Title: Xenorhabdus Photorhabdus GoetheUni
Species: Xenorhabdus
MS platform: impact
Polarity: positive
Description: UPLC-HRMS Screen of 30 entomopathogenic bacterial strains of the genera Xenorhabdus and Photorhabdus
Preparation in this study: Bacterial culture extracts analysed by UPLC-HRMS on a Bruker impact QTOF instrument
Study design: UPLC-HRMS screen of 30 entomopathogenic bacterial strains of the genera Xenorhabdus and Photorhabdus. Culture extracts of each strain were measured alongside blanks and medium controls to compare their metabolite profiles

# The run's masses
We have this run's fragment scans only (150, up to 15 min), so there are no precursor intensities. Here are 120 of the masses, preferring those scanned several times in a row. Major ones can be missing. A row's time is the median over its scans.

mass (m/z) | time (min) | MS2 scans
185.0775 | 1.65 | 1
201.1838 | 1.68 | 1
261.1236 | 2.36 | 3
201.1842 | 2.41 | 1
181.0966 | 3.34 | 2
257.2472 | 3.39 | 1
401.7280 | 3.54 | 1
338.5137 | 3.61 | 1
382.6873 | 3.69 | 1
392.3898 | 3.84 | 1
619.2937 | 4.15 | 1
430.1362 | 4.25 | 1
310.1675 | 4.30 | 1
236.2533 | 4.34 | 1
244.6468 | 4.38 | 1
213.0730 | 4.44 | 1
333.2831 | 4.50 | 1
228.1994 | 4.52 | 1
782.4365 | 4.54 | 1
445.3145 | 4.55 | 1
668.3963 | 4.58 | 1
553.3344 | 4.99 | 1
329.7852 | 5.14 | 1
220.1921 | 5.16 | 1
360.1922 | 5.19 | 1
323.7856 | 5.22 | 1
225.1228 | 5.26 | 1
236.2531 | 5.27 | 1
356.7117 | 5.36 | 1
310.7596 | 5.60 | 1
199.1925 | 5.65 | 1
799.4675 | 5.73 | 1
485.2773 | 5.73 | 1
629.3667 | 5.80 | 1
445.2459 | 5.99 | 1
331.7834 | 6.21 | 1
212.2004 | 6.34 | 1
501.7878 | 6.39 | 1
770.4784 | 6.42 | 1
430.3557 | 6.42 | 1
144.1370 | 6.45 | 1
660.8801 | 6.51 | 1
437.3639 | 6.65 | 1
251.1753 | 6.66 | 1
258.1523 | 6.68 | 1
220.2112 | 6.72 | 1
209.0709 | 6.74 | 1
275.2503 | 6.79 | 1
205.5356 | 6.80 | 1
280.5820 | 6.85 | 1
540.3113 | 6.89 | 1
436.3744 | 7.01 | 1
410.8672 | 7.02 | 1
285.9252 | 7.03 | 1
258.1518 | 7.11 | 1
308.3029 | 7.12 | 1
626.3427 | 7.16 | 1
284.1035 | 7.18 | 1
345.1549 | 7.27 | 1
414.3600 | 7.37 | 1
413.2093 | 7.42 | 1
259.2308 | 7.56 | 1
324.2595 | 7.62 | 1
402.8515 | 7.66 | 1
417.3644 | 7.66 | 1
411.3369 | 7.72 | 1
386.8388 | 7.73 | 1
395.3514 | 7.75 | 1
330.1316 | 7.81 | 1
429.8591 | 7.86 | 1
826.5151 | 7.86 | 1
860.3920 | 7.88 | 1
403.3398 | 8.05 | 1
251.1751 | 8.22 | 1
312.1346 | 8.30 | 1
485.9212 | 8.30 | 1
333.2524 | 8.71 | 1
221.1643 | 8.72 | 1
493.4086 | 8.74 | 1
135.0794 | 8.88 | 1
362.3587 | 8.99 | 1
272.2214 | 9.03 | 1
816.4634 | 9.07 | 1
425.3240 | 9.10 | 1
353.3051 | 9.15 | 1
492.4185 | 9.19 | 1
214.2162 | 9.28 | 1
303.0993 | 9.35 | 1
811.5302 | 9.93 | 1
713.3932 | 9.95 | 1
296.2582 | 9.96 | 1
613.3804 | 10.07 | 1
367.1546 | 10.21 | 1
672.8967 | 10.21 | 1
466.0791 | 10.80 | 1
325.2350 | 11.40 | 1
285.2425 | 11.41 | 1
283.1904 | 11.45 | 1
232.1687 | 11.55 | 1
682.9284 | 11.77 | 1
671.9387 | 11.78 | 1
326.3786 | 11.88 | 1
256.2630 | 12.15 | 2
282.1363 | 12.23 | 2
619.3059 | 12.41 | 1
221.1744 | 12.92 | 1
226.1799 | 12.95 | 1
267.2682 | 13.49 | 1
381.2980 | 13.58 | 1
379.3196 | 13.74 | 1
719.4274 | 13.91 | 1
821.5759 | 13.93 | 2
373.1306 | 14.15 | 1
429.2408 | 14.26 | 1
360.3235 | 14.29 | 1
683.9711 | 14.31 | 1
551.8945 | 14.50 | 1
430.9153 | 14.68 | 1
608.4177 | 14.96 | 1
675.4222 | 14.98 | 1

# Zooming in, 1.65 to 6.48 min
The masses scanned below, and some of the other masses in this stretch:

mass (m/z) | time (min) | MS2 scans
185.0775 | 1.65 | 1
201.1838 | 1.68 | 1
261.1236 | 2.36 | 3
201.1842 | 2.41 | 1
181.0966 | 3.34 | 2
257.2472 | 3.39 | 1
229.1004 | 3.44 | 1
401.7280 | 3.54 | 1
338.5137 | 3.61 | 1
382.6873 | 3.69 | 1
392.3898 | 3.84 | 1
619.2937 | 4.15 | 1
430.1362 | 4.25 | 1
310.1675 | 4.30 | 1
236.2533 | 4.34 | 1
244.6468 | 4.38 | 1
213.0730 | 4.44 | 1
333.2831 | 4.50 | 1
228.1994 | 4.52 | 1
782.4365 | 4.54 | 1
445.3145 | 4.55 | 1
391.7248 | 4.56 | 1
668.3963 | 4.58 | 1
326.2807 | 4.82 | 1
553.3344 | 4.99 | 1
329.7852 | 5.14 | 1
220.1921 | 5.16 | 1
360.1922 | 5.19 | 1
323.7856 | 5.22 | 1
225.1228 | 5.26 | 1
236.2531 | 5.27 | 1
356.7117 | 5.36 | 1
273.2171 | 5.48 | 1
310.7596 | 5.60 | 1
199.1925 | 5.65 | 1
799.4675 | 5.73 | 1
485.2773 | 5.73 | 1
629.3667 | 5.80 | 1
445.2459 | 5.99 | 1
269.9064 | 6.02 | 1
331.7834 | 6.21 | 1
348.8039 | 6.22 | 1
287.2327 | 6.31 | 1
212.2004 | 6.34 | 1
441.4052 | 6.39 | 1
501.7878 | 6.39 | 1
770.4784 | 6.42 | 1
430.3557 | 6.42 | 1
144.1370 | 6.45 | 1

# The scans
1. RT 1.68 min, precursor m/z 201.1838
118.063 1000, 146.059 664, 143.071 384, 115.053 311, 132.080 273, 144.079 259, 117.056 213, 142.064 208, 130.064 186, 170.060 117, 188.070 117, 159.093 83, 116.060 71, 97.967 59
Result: Best ion formula, uncertain: C12H25O2+. Much of the strong signal is not assigned to this ion.

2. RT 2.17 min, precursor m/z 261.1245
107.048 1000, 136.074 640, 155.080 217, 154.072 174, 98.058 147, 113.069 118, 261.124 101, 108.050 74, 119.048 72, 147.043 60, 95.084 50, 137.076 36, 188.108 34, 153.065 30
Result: Putatively cyclo(tyrosyl-prolyl) (C14H16N2O3, [M+H]+): O=C1C(Cc2ccc(O)cc2)N=C(O)C2CCCN12.
Peak assignments: 261.124: C14H17N2O3+ (precursor); 155.080: C7H11N2O2+ (loss of C7H6O); 153.065: C7H9N2O2+ (loss of C7H8O); 147.043: C9H7O2+ (loss of C5H10N2O); 136.074: C8H10NO+ tyrosine immonium; 119.048: C8H7O+ (loss of C6H10N2O2); 113.069: C5H9N2O+ (loss of C9H8O2); 107.048: C7H7O+ hydroxybenzyl; 98.058: C5H8NO+ (loss of C9H9NO2)

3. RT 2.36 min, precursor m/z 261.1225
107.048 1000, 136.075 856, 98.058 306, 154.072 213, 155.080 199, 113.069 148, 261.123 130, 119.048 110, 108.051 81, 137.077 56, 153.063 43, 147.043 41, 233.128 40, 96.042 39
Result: [M+H]+, C14H16N2O3, O=C1C(Cc2ccc(O)cc2)N=C(O)C2CCCN12, cyclo(tyrosyl-prolyl) [level 2].
Peak assignments: 261.123: C14H17N2O3+ (precursor); 233.128: C13H17N2O2+ (loss of CO); 155.080: C7H11N2O2+ (loss of C7H6O); 153.063: C7H9N2O2+ (loss of C7H8O); 147.043: C9H7O2+ (loss of C5H10N2O); 136.075: C8H10NO+ tyrosine immonium; 119.048: C8H7O+ (loss of C6H10N2O2); 113.069: C5H9N2O+ (loss of C9H8O2); 107.048: C7H7O+ hydroxybenzyl; 98.058: C5H8NO+ (loss of C9H9NO2)

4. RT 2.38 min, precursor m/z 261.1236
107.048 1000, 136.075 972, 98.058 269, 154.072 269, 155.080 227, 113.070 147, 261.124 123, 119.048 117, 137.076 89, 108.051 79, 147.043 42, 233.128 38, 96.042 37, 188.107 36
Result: [M+H]+ of cyclo(tyrosyl-prolyl) (C14H16N2O3); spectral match. O=C1C(Cc2ccc(O)cc2)N=C(O)C2CCCN12. Compound class: Organic acids and derivatives / Carboxylic acids and derivatives.
Peak assignments: 261.124: C14H17N2O3+ (precursor); 233.128: C13H17N2O2+ (loss of CO); 188.107: C12H14NO+ (loss of C2H3NO2); 155.080: C7H11N2O2+ (loss of C7H6O); 147.043: C9H7O2+ (loss of C5H10N2O); 136.075: C8H10NO+ tyrosine immonium; 119.048: C8H7O+ (loss of C6H10N2O2); 113.070: C5H9N2O+ (loss of C9H8O2); 107.048: C7H7O+ hydroxybenzyl; 98.058: C5H8NO+ (loss of C9H9NO2); 96.042: C5H6NO+ (loss of C9H11NO2)

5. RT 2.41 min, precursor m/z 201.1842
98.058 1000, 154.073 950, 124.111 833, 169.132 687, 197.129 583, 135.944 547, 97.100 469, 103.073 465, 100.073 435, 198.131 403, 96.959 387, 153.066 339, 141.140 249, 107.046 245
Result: Fragments with one fitting formula: 97.100 C7H13+. No confident formula. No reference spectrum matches.

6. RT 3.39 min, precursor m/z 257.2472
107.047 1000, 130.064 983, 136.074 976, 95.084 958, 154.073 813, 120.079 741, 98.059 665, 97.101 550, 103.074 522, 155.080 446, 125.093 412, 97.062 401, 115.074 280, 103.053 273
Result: Fragments with one fitting formula: 97.101 C7H13+. No confident formula. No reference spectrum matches.

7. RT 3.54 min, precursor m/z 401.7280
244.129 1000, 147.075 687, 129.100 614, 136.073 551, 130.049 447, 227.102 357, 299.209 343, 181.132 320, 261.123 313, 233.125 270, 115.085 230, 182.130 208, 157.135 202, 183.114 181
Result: Fragments with one fitting formula: 115.085 C5H11N2O+. No confident formula. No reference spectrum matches.

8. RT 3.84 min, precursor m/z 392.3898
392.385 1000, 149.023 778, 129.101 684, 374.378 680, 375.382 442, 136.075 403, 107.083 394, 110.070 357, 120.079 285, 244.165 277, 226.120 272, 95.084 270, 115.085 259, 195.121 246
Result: Neutral losses: H2O to 374.378. Fragments with one fitting formula: 115.085 C5H11N2O+. No confident formula. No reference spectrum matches.

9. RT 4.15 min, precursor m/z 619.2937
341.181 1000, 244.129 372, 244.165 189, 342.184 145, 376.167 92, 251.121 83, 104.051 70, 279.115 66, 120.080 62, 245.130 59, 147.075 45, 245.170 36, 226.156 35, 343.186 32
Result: C29H43N6O7S+; most likely C29H42N6O7S as [M+H]+. No structure assigned. Likely class: Polypeptides.
Peak assignments: 147.075: C5H11N2O3+; 120.080: C8H10N+; 104.051: C4H10NS+
Ranked candidates for C29H42N6O7S [M+H]+: 22% CSCCC(N)C(=O)NC(Cc1ccccc1)C(=O)N1CCCC1C(=O)N1CCCC1C(=O)NC(CCC(N)=O)C(=O)O (in silico); 78% other

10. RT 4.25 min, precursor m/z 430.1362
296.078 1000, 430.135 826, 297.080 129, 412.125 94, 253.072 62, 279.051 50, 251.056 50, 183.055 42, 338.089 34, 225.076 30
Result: Tentatively O=c1[nH]c(=O)c2nc(-c3c[nH]c4ccccc34)c(=O)n(CC(O)C(O)C(O)CO)c2[nH]1 (C19H19N5O7, [M+H]+).
Peak assignments: 430.135: C19H20N5O7+ (precursor); 412.125: C19H18N5O6+ (loss of H2O); 296.078: C14H10N5O3+ (loss of C5H10O4); 183.055: C11H7N2O+
Ranked candidates for C19H19N5O7 [M+H]+: 61% O=c1[nH]c(=O)c2nc(-c3c[nH]c4ccccc34)c(=O)n(CC(O)C(O)C(O)CO)c2[nH]1; 39% other

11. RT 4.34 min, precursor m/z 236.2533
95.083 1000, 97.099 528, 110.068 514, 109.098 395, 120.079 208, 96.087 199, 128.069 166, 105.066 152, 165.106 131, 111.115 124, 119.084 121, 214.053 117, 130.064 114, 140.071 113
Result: No confident formula. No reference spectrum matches.

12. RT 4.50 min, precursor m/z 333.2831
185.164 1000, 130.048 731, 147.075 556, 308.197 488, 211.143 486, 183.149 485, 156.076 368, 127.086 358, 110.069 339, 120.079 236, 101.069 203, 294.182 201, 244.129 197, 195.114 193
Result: Fragments with one fitting formula: 101.069 C4H9N2O+. No confident formula. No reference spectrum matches.

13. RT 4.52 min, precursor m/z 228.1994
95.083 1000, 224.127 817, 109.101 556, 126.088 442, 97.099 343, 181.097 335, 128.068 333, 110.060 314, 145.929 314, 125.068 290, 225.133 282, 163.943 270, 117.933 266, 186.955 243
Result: No confident formula. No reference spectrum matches.

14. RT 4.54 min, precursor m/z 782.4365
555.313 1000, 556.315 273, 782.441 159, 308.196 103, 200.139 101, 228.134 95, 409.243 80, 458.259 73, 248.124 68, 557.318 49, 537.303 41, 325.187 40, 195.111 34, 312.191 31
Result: Tentatively CCC(C)C(NC(=O)C(N)CC(N)=O)C(=O)N1CCCC1C(=O)N1CCCC1C(=O)NC(CC(C)C)C(=O)NC(C(=O)NC(CCC(N)=O)C(=O)O)C(C)O or a related isomer (C35H59N9O11, [M+H]+). Likely class: Polypeptides.
Ranked candidates for C35H59N9O11 [M+H]+: 26% CCC(C)C(NC(=O)C(N)CC(N)=O)C(=O)N1CCCC1C(=O)N1CCCC1C(=O)NC(CC(C)C)C(=O)NC(C(=O)NC(CCC(N)=O)C(=O)O)C(C)O; 74% other

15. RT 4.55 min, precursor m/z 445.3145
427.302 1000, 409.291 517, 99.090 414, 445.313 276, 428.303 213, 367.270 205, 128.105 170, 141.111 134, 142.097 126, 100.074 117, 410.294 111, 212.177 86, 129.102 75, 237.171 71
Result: Ion formula C20H41N6O5+; adduct and structure open. This ion alone may not settle the call.
Peak assignments: 445.313: C20H41N6O5+ (precursor); 427.302: C20H39N6O4+ (loss of H2O); 409.291: C20H37N6O3+ (loss of 2 H2O); 367.270: C19H35N4O3+ (loss of CH6N2O2); 237.171: C12H21N4O+; 142.097: C6H12N3O+; 141.111: C6H13N4+; 129.102: C6H13N2O+; 128.105: C7H14NO+; 100.074: C5H10NO+; 99.090: C5H11N2+

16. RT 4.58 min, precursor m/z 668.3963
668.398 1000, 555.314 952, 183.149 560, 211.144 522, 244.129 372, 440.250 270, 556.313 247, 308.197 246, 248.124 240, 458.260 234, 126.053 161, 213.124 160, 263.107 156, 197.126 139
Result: Tentatively CCC(C)C(N)C(=O)N1CCCC1C(=O)N1CCCC1C(=O)NC(CC(C)C)C(=O)NC(C(=O)NC(CCC(N)=O)C(=O)O)C(C)O or a related isomer (C31H53N7O9, [M+H]+).
Peak assignments: 668.398: C31H54N7O9+ (precursor); 440.250: C20H34N5O6+; 213.124: C15H17O+; 211.144: C11H19N2O2+; 197.126: C10H17N2O2+; 183.149: C10H19N2O+
Ranked candidates for C31H53N7O9 [M+H]+: 35% CCC(C)C(N)C(=O)N1CCCC1C(=O)N1CCCC1C(=O)NC(CC(C)C)C(=O)NC(C(=O)NC(CCC(N)=O)C(=O)O)C(C)O; 65% other

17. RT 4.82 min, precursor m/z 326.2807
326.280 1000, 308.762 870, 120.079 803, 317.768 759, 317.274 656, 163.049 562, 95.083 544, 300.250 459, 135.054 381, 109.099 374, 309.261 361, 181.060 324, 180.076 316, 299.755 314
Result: No confident formula. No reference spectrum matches.

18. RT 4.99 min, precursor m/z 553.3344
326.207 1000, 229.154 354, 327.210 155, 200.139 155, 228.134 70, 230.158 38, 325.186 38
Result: Tentatively CCC(C)C(NC(=O)C(N)CC(N)=O)C(=O)N1CCCC1C(=O)N1CCCC1C(=O)NC(CC(C)C)C(=O)O or a related isomer (C26H44N6O7, [M+H]+). Likely class: Polypeptides. This scan alone may not settle the call.
Ranked candidates for C26H44N6O7 [M+H]+: 28% CCC(C)C(NC(=O)C(N)CC(N)=O)C(=O)N1CCCC1C(=O)N1CCCC1C(=O)NC(CC(C)C)C(=O)O; 8% CCC(C)C(NC(=O)C1CCCN1C(=O)C1CCCN1C(=O)C(NC(=O)C(N)CC(N)=O)C(C)CC)C(=O)O (in silico); 64% other

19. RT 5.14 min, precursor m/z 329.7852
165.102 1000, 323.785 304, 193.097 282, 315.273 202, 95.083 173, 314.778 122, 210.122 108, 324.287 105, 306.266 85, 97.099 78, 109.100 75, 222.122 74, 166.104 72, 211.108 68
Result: Fragments with one fitting formula: 97.099 C7H13+. No confident formula. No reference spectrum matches.

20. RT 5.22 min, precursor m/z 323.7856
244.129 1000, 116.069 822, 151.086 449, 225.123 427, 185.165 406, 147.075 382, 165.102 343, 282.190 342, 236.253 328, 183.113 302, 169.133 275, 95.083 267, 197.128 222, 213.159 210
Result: Fragments with one fitting formula: 116.069 C5H10NO2+. No confident formula. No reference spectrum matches.

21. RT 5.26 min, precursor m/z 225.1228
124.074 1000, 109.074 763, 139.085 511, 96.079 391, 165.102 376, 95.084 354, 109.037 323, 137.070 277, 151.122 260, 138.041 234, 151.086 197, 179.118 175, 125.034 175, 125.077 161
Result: Best ion formula, uncertain: C11H17N2O3+.
Peak assignments: 179.118: C10H15N2O+ (loss of CH2O2); 165.102: C9H13N2O+ (loss of C2H4O2); 151.122: C9H15N2+ (loss of C2H2O3); 151.086: C8H11N2O+ (loss of C3H6O2); 139.085: C7H11N2O+ (loss of C4H6O2); 137.070: C7H9N2O+ (loss of C4H8O2); 125.034: C5H5N2O2+ (loss of C6H12O); 124.074: C7H10NO+ (loss of C4H7NO2); 109.074: C6H9N2+ (loss of C5H8O3); 109.037: C5H5N2O+ (loss of C6H12O2); 96.079: C6H10N+ (loss of C5H7NO3); 95.084: C7H11+ (loss of C4H6N2O3)

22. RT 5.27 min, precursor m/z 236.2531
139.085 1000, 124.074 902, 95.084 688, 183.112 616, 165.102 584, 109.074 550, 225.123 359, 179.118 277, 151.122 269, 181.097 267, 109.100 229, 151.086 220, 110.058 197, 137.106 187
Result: No confident formula. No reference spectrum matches.

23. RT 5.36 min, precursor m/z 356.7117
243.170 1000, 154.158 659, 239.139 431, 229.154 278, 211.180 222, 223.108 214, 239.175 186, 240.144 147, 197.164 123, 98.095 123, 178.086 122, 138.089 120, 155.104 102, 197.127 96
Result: Fragments with one fitting formula: 154.158 C10H20N+, 98.095 C6H12N+. No confident formula. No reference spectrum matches.

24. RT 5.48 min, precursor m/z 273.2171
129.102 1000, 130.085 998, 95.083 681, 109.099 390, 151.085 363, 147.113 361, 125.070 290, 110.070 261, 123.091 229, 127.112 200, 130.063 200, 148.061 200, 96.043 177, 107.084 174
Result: Tentatively Lys-C8:0, CCCCCCCC(=O)NC(CCCCN)C(=O)O or a related isomer (C14H28N2O3, [M+H]+). Likely class: Carboxylic acids and derivatives.
Peak assignments: 147.113: C6H15N2O2+ (loss of C8H14O); 130.085: C6H12NO2+ (loss of C8H17NO); 130.063: C9H8N+; 129.102: C6H13N2O+ (loss of C8H16O2); 127.112: C8H15O+ (loss of C6H14N2O2); 125.070: C6H9N2O+; 123.091: C7H11N2+; 109.099: C8H13+ (loss of C6H16N2O3); 107.084: C8H11+; 96.043: C5H6NO+; 95.083: C7H11+ (loss of C7H18N2O3)
Ranked candidates for C14H28N2O3 [M+H]+: 14% Lys-C8:0, CCCCCCCC(=O)NC(CCCCN)C(=O)O; 5% CC(C)CCCCC(=O)NC(CCCCN)C(=O)O (in silico); 4% N(6)-(Octanoyl)lysine, CCCCCCCC(=O)NCCCCC(N)C(=O)O; 77% other

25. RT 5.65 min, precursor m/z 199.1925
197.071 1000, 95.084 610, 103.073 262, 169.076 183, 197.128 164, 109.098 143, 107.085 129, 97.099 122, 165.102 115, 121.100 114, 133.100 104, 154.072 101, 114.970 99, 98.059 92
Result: No confident formula. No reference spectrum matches.

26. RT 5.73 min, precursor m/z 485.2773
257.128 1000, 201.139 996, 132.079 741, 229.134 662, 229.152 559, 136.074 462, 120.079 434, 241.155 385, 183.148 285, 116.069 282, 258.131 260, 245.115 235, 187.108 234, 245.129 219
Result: Best ion formula, uncertain: C26H37N4O5+. This scan alone may not settle the call.
Peak assignments: 245.115: C15H17O3+; 229.152: C11H21N2O3+; 201.139: C13H17N2+; 187.108: C8H15N2O3+; 183.148: C10H19N2O+; 136.074: C8H10NO+; 132.079: C9H10N+; 120.079: C8H10N+; 116.069: C5H10NO2+

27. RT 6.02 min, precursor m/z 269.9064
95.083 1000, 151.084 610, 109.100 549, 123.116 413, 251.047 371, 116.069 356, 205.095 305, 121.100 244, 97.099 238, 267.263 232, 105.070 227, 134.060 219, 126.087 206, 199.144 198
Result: No confident formula. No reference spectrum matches.

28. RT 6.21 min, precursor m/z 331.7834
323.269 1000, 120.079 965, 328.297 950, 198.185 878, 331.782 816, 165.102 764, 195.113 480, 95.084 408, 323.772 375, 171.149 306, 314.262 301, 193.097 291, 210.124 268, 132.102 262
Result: No confident formula. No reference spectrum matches.

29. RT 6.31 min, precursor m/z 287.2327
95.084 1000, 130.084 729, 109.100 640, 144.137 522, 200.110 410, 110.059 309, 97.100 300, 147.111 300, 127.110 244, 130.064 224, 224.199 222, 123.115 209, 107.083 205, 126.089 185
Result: Fragments with one fitting formula: 97.100 C7H13+. Formula candidates: C15H31N2O3+ 0.27. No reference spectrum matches.

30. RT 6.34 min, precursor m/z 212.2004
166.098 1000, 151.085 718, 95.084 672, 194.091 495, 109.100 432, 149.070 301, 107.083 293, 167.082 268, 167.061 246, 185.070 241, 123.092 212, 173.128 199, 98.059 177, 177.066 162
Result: No confident formula. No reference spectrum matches.

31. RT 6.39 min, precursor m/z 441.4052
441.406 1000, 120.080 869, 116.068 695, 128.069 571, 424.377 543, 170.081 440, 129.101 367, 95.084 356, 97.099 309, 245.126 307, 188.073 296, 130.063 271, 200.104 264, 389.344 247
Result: Neutral losses: NH3 to 424.377. Formula candidates: C26H53N2O3+ 0.85. Top candidate: [M+H]+ of C26H52N2O3. If C26H53N2O3+: fragments: 424.377 C26H50NO3+, 170.081 C8H12NO3+, 130.063 C9H8N+, 129.101 C6H13N2O+, 128.069 C6H10NO2+, 120.080 C8H10N+, 116.068 C5H10NO2+, 97.099 C7H13+, 95.084 C7H11+. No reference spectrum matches.

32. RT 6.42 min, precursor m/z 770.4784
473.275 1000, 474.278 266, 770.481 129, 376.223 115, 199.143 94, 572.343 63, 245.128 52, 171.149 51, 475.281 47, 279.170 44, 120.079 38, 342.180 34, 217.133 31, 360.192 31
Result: C40H64N7O8+; most likely C40H63N7O8 as [M+H]+. No structure assigned. Likely class: Polypeptides.
Peak assignments: 770.481: C40H64N7O8+ (precursor); 199.143: C10H19N2O2+; 171.149: C9H19N2O+
Ranked candidates for C40H63N7O8 [M+H]+: 15% CC(C)CC(NC(=O)C(Cc1ccccc1)NC(=O)C1CCCN1C(=O)C1CCCN1C(=O)C(NC(=O)C(NC(=O)C(N)C(C)C)C(C)C)C(C)C)C(=O)O (in silico); 85% other

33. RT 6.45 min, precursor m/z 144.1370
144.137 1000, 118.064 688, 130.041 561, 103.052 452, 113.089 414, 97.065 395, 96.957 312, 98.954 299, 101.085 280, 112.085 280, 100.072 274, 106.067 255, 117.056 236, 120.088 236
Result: Best ion formula, uncertain: C8H18NO+. Much of the strong signal is not assigned to this ion.

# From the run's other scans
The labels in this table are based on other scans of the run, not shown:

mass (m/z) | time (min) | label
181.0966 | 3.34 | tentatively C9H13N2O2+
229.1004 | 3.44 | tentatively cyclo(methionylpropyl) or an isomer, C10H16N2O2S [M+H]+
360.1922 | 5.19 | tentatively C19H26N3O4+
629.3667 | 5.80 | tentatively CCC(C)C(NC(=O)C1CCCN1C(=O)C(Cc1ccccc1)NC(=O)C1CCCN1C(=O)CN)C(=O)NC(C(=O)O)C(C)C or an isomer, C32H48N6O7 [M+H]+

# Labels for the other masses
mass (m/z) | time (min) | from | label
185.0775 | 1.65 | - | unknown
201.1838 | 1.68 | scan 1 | tentatively C12H25O2+ (the spectrum may be mixed)
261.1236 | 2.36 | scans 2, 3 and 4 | putatively cyclo(tyrosyl-prolyl), C14H16N2O3 [M+H]+
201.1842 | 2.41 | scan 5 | unknown
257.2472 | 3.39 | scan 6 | unknown
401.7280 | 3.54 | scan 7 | unknown
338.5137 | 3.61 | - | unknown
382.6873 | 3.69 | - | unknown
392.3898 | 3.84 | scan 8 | unknown
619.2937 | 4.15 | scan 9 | probably C29H42N6O7S [M+H]+
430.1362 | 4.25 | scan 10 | tentatively O=c1[nH]c(=O)c2nc(-c3c[nH]c4ccccc34)c(=O)n(CC(O)C(O)C(O)CO)c2[nH]1, C19H19N5O7 [M+H]+
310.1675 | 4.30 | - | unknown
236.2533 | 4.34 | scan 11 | unknown
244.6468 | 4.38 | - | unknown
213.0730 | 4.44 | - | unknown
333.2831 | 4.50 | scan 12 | unknown
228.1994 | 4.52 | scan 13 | unknown
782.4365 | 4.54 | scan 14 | tentatively CCC(C)C(NC(=O)C(N)CC(N)=O)C(=O)N1CCCC1C(=O)N1CCCC1C(=O)NC(CC(C)C)C(=O)NC(C(=O)NC(CCC(N)=O)C(=O)O)C(C)O or an isomer, C35H59N9O11 [M+H]+
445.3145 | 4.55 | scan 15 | probably C20H41N6O5+
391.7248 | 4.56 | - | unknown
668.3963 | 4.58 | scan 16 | tentatively CCC(C)C(N)C(=O)N1CCCC1C(=O)N1CCCC1C(=O)NC(CC(C)C)C(=O)NC(C(=O)NC(CCC(N)=O)C(=O)O)C(C)O or an isomer, C31H53N7O9 [M+H]+
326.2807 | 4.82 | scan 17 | unknown
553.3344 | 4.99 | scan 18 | tentatively CCC(C)C(NC(=O)C(N)CC(N)=O)C(=O)N1CCCC1C(=O)N1CCCC1C(=O)NC(CC(C)C)C(=O)O or an isomer, C26H44N6O7 [M+H]+
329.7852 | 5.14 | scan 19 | unknown
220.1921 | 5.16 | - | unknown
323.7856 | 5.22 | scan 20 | unknown
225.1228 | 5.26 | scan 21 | tentatively C11H17N2O3+
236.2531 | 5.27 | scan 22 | unknown
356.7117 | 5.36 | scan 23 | unknown
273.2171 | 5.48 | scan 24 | tentatively Lys-C8:0 or an isomer, C14H28N2O3 [M+H]+
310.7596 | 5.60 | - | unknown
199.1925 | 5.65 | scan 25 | unknown
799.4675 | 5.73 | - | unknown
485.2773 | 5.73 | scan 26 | tentatively C26H37N4O5+
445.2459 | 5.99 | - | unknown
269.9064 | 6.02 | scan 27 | unknown
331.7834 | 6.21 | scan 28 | unknown
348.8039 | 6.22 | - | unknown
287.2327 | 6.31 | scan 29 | unknown
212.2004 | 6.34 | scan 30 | unknown
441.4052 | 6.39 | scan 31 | unknown
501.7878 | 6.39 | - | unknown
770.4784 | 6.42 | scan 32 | probably C40H63N7O8 [M+H]+
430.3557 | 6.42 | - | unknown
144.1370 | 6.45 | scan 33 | tentatively C8H18NO+ (the spectrum may be mixed)